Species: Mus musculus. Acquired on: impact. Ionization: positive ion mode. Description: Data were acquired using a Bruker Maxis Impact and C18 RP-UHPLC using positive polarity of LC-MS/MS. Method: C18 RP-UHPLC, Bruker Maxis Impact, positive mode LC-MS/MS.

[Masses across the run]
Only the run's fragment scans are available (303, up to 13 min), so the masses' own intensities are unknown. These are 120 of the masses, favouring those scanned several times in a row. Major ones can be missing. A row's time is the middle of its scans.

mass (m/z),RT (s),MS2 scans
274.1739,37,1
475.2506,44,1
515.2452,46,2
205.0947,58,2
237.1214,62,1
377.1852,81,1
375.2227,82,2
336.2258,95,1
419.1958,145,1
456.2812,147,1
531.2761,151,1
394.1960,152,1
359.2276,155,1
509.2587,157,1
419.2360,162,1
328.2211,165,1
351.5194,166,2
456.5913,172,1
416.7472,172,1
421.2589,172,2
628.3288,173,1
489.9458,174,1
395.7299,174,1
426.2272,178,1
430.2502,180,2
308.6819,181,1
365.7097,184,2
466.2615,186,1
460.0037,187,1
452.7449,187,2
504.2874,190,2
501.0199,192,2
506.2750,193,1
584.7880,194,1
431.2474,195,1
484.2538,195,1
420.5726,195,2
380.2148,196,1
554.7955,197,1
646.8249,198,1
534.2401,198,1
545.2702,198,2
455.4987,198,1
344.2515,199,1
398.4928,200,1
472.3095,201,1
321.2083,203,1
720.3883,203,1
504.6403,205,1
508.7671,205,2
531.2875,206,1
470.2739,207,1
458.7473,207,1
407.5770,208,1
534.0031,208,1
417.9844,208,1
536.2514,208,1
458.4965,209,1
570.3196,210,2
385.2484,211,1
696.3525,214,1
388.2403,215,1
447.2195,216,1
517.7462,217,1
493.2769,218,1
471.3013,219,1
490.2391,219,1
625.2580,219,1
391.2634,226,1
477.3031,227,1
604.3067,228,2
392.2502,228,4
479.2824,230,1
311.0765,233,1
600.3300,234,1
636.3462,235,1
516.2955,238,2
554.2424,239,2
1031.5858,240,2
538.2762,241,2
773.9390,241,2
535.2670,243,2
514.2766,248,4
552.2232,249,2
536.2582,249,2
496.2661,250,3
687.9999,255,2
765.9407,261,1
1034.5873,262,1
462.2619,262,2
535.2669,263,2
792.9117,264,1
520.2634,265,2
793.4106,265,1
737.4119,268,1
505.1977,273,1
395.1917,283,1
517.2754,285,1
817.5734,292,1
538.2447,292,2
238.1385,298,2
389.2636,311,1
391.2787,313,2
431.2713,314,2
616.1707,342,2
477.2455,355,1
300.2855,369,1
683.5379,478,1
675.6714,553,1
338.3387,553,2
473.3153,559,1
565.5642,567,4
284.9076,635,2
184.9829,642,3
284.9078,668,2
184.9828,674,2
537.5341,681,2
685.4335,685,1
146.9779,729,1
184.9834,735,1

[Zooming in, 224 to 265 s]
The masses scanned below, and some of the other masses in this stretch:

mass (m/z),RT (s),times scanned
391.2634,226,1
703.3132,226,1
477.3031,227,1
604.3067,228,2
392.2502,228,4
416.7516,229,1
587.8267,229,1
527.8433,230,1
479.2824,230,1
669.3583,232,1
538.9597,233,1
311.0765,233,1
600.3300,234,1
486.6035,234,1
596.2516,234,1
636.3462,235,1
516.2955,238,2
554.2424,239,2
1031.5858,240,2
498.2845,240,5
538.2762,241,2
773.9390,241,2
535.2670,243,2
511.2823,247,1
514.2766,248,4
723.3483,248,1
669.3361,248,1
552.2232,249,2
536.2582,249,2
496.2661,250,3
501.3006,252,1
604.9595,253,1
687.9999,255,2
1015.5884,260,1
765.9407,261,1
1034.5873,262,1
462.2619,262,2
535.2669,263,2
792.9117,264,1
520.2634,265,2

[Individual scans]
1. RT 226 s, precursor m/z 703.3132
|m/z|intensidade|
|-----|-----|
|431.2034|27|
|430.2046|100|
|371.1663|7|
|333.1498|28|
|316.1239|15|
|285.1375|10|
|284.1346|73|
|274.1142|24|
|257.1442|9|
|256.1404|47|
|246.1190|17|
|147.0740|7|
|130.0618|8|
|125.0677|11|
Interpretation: [M+H]+ of C35H42N8O8; probably NC(=O)CCC(NC(=O)C(Cc1c[nH]c2ccccc12)NC(=O)C1CCCN1C(=O)C(Cc1c[nH]c2ccccc12)NC(=O)C(N)CO)C(=O)O or a near isomer. Confidence 0.73. Likely class: Polypeptides.
Assigned peaks: m/z 316.1239 C11H18N5O6+ | m/z 274.1142 C9H16N5O5+ | m/z 246.1190 C8H16N5O4+ | m/z 130.0618 C4H8N3O2+

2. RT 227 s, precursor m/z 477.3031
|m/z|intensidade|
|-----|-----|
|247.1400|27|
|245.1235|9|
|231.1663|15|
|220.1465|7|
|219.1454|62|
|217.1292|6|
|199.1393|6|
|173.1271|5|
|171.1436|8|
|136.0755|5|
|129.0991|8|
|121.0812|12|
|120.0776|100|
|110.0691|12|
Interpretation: Composition C25H41N4O5+; not identified further. Confidence 0.97.
Assigned peaks: m/z 247.1400 C9H19N4O4+ | m/z 245.1235 C9H17N4O4+ | m/z 219.1454 C8H19N4O3+ | m/z 217.1292 C8H17N4O3+ | m/z 173.1271 C8H17N2O2+

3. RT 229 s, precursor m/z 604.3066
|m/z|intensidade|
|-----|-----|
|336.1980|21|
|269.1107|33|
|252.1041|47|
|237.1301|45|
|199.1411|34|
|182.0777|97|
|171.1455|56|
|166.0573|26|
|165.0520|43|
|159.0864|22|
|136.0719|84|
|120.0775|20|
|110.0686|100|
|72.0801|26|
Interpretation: By mass alone: 72.0801 C4H10N+. No confident formula. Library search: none.

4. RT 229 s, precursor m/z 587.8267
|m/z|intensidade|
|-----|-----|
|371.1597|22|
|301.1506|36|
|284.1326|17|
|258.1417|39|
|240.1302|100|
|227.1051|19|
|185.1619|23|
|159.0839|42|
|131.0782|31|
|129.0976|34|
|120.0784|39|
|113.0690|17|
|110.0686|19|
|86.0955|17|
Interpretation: By mass alone: 86.0955 C5H12N+. Often a marker: 86.0955 (leucine or isoleucine immonium); isomers are possible. No confident formula. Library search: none.

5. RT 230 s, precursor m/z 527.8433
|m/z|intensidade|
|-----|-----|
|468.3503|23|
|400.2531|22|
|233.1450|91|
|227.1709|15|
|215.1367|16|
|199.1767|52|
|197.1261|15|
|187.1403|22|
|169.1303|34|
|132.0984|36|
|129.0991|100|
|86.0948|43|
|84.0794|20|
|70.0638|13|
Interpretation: By mass alone: 84.0794 C5H10N+, 70.0638 C4H8N+. Often a marker: 84.0794 (lysine or pipecolate immonium); isomers are possible. No confident formula. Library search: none.

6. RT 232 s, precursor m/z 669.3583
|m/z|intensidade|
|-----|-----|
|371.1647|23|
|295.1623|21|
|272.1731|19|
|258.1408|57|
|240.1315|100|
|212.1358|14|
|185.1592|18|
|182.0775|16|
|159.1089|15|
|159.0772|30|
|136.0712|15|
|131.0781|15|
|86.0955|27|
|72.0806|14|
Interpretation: By mass alone: 86.0955 C5H12N+, 72.0806 C4H10N+. Often a marker: 86.0955 (leucine or isoleucine immonium); isomers are possible. No confident formula. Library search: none.

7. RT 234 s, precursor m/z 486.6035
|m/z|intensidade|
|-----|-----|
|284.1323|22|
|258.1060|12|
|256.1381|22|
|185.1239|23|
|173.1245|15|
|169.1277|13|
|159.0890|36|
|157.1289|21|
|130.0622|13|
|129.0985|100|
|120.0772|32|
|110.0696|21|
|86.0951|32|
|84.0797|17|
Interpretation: By mass alone: 86.0951 C5H12N+, 84.0797 C5H10N+. Often a marker: 86.0951 (leucine or isoleucine immonium), 84.0797 (lysine or pipecolate immonium); isomers are possible. No confident formula. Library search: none.

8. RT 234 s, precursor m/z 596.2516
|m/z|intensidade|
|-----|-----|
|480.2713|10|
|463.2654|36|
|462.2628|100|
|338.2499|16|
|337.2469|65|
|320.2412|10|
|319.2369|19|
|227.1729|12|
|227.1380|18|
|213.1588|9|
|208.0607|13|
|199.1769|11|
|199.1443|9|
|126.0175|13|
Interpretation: [M+H]+ of C26H45NO10S2; a weak lead is 3-Sulfocholyltaurine, CC(CCC(=O)NCCS(=O)(=O)O)C1CCC2C3C(O)CC4CC(OS(=O)(=O)O)CCC4(C)C3CC(O)C12C or something close to it. Confidence 0.52. Likely class: Steroids and steroid derivatives.
Candidates for C26H45NO10S2 [M+H]+, with the chance of each: 3-Sulfocholyltaurine, CC(CCC(=O)NCCS(=O)(=O)O)C1CCC2C3C(O)CC4CC(OS(=O)(=O)O)CCC4(C)C3CC(O)C12C: 40% | CC(CCC(=O)NCCS(=O)(=O)O)C1CCC2C3C(OS(=O)(=O)O)CC4CC(O)CCC4(C)C3CC(O)C12C: 13% | CC(CCC(=O)NCCS(=O)(=O)O)C1CCC2C3C(OS(=O)(=O)O)C(O)C4CC(O)CCC4(C)C3CCC12C: 6% | none of these: 41%
Assigned peaks: m/z 208.0607 C10H10NO4+ | m/z 126.0175 C5H4NO3+

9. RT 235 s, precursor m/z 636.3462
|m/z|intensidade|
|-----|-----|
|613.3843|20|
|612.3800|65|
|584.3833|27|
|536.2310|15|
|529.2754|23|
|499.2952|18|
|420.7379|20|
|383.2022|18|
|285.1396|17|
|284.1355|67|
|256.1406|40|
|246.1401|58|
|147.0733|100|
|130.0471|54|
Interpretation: No confident formula. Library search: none.

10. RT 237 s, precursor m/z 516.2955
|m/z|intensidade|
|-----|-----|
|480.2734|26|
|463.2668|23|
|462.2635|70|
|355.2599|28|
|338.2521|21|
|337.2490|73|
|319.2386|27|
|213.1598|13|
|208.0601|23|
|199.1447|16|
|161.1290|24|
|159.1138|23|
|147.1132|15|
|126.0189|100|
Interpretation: taurohyocholic acid, C26H45NO7S, [M+H]+, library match (level 2). SMILES CC(CCC(=O)NCCS(=O)(=O)O)C1CCC2C3C(O)C(O)C4CC(O)CCC4(C)C3CCC12C. Belongs to Lipids and lipid-like molecules > Steroids and steroid derivatives.
Assigned peaks: m/z 480.2734 C26H42NO5S+ (loss of 2 H2O) | m/z 355.2599 C24H35O2+ | m/z 208.0601 C10H10NO4+ | m/z 126.0189 C5H4NO3+

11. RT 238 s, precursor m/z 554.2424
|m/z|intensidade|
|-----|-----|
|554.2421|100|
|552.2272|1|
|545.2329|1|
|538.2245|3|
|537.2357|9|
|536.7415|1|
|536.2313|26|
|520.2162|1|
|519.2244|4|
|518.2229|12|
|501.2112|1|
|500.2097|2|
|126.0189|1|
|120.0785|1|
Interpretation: Neutral losses: H2O to 536.2313, 2 H2O to 518.2229. Candidate ion formulas, none certain: C27H40NO9S+, score 0.19. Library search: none.

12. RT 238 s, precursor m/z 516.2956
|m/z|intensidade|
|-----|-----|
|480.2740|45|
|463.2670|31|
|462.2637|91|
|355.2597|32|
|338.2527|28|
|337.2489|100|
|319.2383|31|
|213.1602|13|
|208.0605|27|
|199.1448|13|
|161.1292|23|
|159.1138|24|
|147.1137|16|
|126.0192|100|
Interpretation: [M+H]+, C26H45NO7S, CC(CCC(=O)NCCS(=O)(=O)O)C1CCC2C3C(O)C(O)C4CC(O)CCC4(C)C3CCC12C, taurohyocholic acid [level 2]. Belongs to Lipids and lipid-like molecules > Steroids and steroid derivatives.
Assigned peaks: m/z 480.2740 C26H42NO5S+ (loss of 2 H2O) | m/z 355.2597 C24H35O2+ | m/z 208.0605 C10H10NO4+ | m/z 126.0192 C5H4NO3+

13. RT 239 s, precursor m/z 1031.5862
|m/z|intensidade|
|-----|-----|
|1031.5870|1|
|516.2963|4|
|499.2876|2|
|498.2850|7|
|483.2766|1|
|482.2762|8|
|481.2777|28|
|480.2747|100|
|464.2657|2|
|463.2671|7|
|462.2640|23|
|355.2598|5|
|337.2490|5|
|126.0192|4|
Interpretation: Appears at about the same time as scan 10, and the two masses fit one molecule, C26H45NO7S, as [M+H]+ there and [2M+H]+ here. That would make the ion C52H91N2O14S2+.

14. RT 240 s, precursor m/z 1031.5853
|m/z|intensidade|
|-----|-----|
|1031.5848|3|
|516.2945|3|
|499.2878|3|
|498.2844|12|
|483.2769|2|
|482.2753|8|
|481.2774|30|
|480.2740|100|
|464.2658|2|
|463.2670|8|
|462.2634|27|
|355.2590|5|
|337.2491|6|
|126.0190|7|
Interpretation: Elutes with scan 10, and the two masses fit one molecule, C26H45NO7S, as [M+H]+ there and [2M+H]+ here. That would make the ion C52H91N2O14S2+.
Assigned peaks: m/z 1031.5848 C52H91N2O14S2+ precursor | m/z 355.2590 C19H35N2O4+ | m/z 126.0190 C5H4NO3+

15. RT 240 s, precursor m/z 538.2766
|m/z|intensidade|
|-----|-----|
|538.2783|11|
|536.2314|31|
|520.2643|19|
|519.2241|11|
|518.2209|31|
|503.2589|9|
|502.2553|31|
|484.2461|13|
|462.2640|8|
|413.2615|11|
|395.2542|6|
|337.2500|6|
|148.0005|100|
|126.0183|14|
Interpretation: Comes out with scan 10, and the two masses fit one molecule, C26H45NO7S, as [M+H]+ there and [M+Na]+ here. The ion is then C26H45NNaO7S+.
Assigned peaks: m/z 538.2783 C26H45NNaO7S+ precursor | m/z 413.2615 C22H39NO4S+• | m/z 148.0005 C5H3NNaO3+ | m/z 126.0183 C5H4NO3+

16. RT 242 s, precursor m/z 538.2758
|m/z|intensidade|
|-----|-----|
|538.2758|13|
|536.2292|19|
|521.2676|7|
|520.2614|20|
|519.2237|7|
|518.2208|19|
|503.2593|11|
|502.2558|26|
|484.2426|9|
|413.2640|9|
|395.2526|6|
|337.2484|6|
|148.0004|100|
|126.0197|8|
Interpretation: Comes out with scan 10, and together they fit one molecule, C26H45NO7S, as [M+H]+ there and [M+Na]+ here. That would make the ion C26H45NNaO7S+.
Assigned peaks: m/z 538.2758 C26H45NNaO7S+ precursor | m/z 413.2640 C24H38NaO4+ (loss of C2H7NO3S) | m/z 337.2484 C22H34NaO+ | m/z 148.0004 C5H3NNaO3+

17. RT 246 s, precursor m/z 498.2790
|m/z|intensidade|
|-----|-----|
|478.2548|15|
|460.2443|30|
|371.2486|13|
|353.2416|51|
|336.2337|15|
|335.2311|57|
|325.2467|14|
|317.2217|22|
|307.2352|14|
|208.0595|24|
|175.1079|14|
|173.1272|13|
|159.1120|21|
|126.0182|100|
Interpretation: By mass alone: 126.0182 C5H4NO3+. No confident formula. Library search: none.

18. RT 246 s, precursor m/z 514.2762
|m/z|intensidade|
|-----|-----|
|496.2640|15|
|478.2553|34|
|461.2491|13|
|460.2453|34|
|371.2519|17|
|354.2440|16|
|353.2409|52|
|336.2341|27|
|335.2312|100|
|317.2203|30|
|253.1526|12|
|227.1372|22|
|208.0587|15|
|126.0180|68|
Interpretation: Neutral losses: H2O to 496.2640, 2 H2O to 478.2553, 3 H2O to 460.2453. By mass alone: 126.0180 C5H4NO3+. No confident formula. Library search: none.

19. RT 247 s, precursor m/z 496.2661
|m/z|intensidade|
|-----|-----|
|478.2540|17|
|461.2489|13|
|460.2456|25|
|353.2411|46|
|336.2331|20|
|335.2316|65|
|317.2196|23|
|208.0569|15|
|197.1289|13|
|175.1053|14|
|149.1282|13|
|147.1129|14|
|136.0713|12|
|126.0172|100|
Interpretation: Neutral losses: H2O to 478.2540, 2 H2O to 460.2456. Candidate ion formulas, none certain: C24H38N3O8+, score 0.40. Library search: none.

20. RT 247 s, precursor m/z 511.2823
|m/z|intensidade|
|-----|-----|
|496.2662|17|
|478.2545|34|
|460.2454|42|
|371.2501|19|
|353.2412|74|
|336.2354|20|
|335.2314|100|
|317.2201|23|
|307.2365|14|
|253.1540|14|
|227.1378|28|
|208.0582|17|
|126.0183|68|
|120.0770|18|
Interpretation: By mass alone: 126.0183 C5H4NO3+. No confident formula. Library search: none.

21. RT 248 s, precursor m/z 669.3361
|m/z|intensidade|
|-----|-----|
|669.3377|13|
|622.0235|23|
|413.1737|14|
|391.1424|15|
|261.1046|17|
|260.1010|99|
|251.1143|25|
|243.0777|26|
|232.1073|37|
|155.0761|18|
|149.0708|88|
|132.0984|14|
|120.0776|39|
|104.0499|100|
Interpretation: By mass alone: 104.0499 C7H6N+. No confident formula. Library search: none.

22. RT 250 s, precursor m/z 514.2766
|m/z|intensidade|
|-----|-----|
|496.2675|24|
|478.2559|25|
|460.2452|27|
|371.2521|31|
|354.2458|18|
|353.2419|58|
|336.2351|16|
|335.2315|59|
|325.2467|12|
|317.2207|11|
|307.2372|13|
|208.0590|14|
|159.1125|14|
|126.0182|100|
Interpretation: Neutral losses: H2O to 496.2675, 2 H2O to 478.2559, 3 H2O to 460.2452. By mass alone: 126.0182 C5H4NO3+. Candidate ion formulas, none certain: C24H40N3O9+, score 0.13. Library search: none.

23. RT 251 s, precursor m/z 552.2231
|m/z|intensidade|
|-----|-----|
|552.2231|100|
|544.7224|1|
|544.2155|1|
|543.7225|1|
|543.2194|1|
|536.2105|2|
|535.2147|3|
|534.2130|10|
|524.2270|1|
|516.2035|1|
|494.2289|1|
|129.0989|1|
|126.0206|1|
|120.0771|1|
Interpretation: Neutral losses: H2O to 534.2130, 2 H2O to 516.2035. No confident formula. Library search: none.

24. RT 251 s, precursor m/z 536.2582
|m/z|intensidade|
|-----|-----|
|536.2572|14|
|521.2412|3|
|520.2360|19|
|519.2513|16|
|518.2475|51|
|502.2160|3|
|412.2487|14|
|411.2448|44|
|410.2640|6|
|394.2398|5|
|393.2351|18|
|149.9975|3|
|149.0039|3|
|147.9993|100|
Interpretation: Level 4: C28H31F2N7O2 | [M+H]+.
Assigned peaks: m/z 536.2572 C28H32F2N7O2+ precursor | m/z 520.2360 C28H30F2N6O2+• | m/z 518.2475 C28H30F2N7O+ (loss of H2O)

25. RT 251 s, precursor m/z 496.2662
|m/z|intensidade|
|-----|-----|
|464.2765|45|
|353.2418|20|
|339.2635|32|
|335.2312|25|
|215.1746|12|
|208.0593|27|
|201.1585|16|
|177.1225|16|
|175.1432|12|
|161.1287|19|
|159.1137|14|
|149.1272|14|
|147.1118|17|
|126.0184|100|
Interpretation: By mass alone: 149.1272 C6H17N2O2+, 147.1118 C6H15N2O2+, 126.0184 C5H4NO3+. No confident formula. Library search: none.

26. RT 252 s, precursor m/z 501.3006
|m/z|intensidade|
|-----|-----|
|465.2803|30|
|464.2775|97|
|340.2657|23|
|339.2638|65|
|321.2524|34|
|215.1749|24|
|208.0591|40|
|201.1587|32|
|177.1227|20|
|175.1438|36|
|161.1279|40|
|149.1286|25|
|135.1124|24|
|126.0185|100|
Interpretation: Ion formula probably C22H41N6O7+. This spectrum alone may not be enough to confirm it. Confidence 0.52.
Assigned peaks: m/z 339.2638 C19H35N2O3+ (loss of C3H6N4O4) | m/z 321.2524 C19H33N2O2+ (loss of C3H8N4O5) | m/z 215.1749 C11H23N2O2+ | m/z 208.0591 C10H10NO4+ | m/z 201.1587 C10H21N2O2+ | m/z 177.1227 C7H17N2O3+ | m/z 175.1438 C8H19N2O2+ | m/z 161.1279 C7H17N2O2+ | m/z 149.1286 C6H17N2O2+ | m/z 135.1124 C5H15N2O2+ | m/z 126.0185 C5H4NO3+

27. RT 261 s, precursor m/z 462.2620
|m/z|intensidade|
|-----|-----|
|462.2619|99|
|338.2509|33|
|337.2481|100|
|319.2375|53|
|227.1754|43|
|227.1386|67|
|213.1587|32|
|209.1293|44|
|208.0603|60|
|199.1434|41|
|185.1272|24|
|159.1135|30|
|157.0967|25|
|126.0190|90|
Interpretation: By mass alone: 126.0190 C5H4NO3+. No confident formula. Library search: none.

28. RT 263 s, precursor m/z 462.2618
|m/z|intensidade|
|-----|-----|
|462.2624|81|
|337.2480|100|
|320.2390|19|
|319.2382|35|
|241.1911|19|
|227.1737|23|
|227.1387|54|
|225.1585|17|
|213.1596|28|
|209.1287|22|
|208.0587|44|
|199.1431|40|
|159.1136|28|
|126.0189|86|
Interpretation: By mass alone: 126.0189 C5H4NO3+. No confident formula. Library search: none.

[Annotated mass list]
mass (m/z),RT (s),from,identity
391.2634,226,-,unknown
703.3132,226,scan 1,"likely NC(=O)CCC(NC(=O)C(Cc1c[nH]c2ccccc12)NC(=O)C1CCCN1C(=O)C(Cc1c[nH]c2ccccc12)NC(=O)C(N)CO)C(=O)O or an isomer, C35H42N8O8 [M+H]+"
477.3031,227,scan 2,C25H41N4O5+
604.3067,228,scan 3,unknown
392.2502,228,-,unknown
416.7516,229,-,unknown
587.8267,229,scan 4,unknown
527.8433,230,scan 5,unknown
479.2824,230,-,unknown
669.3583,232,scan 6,unknown
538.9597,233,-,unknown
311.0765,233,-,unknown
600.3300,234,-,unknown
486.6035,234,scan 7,unknown
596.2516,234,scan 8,"tentatively 3-Sulfocholyltaurine or an isomer, C26H45NO10S2 [M+H]+"
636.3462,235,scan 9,unknown
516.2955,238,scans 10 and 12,"putatively taurohyocholic acid, C26H45NO7S [M+H]+"
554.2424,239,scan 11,unknown
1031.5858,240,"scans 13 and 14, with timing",probably [2M+H]+ of the molecule that gives 516.2955 (putatively taurohyocholic acid)
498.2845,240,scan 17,unknown
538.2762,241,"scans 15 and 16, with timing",probably [M+Na]+ of the molecule that gives 516.2955 (putatively taurohyocholic acid)
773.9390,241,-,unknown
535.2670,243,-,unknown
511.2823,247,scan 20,unknown
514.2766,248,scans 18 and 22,unknown
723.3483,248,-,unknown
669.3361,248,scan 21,unknown
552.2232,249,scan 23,unknown
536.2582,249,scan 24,probably C28H31F2N7O2 [M+H]+
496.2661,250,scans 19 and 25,unknown
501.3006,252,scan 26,tentatively C22H41N6O7+
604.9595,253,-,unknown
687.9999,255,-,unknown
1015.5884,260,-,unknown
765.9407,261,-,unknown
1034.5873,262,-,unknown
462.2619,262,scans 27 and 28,unknown
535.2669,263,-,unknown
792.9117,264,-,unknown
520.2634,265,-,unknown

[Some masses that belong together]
- At 238 s, 3 masses probably come from one molecule, putatively taurohyocholic acid (C26H45NO7S): 516.2955 [M+H]+, 538.2762 [M+Na]+ and 1031.5858 [2M+H]+.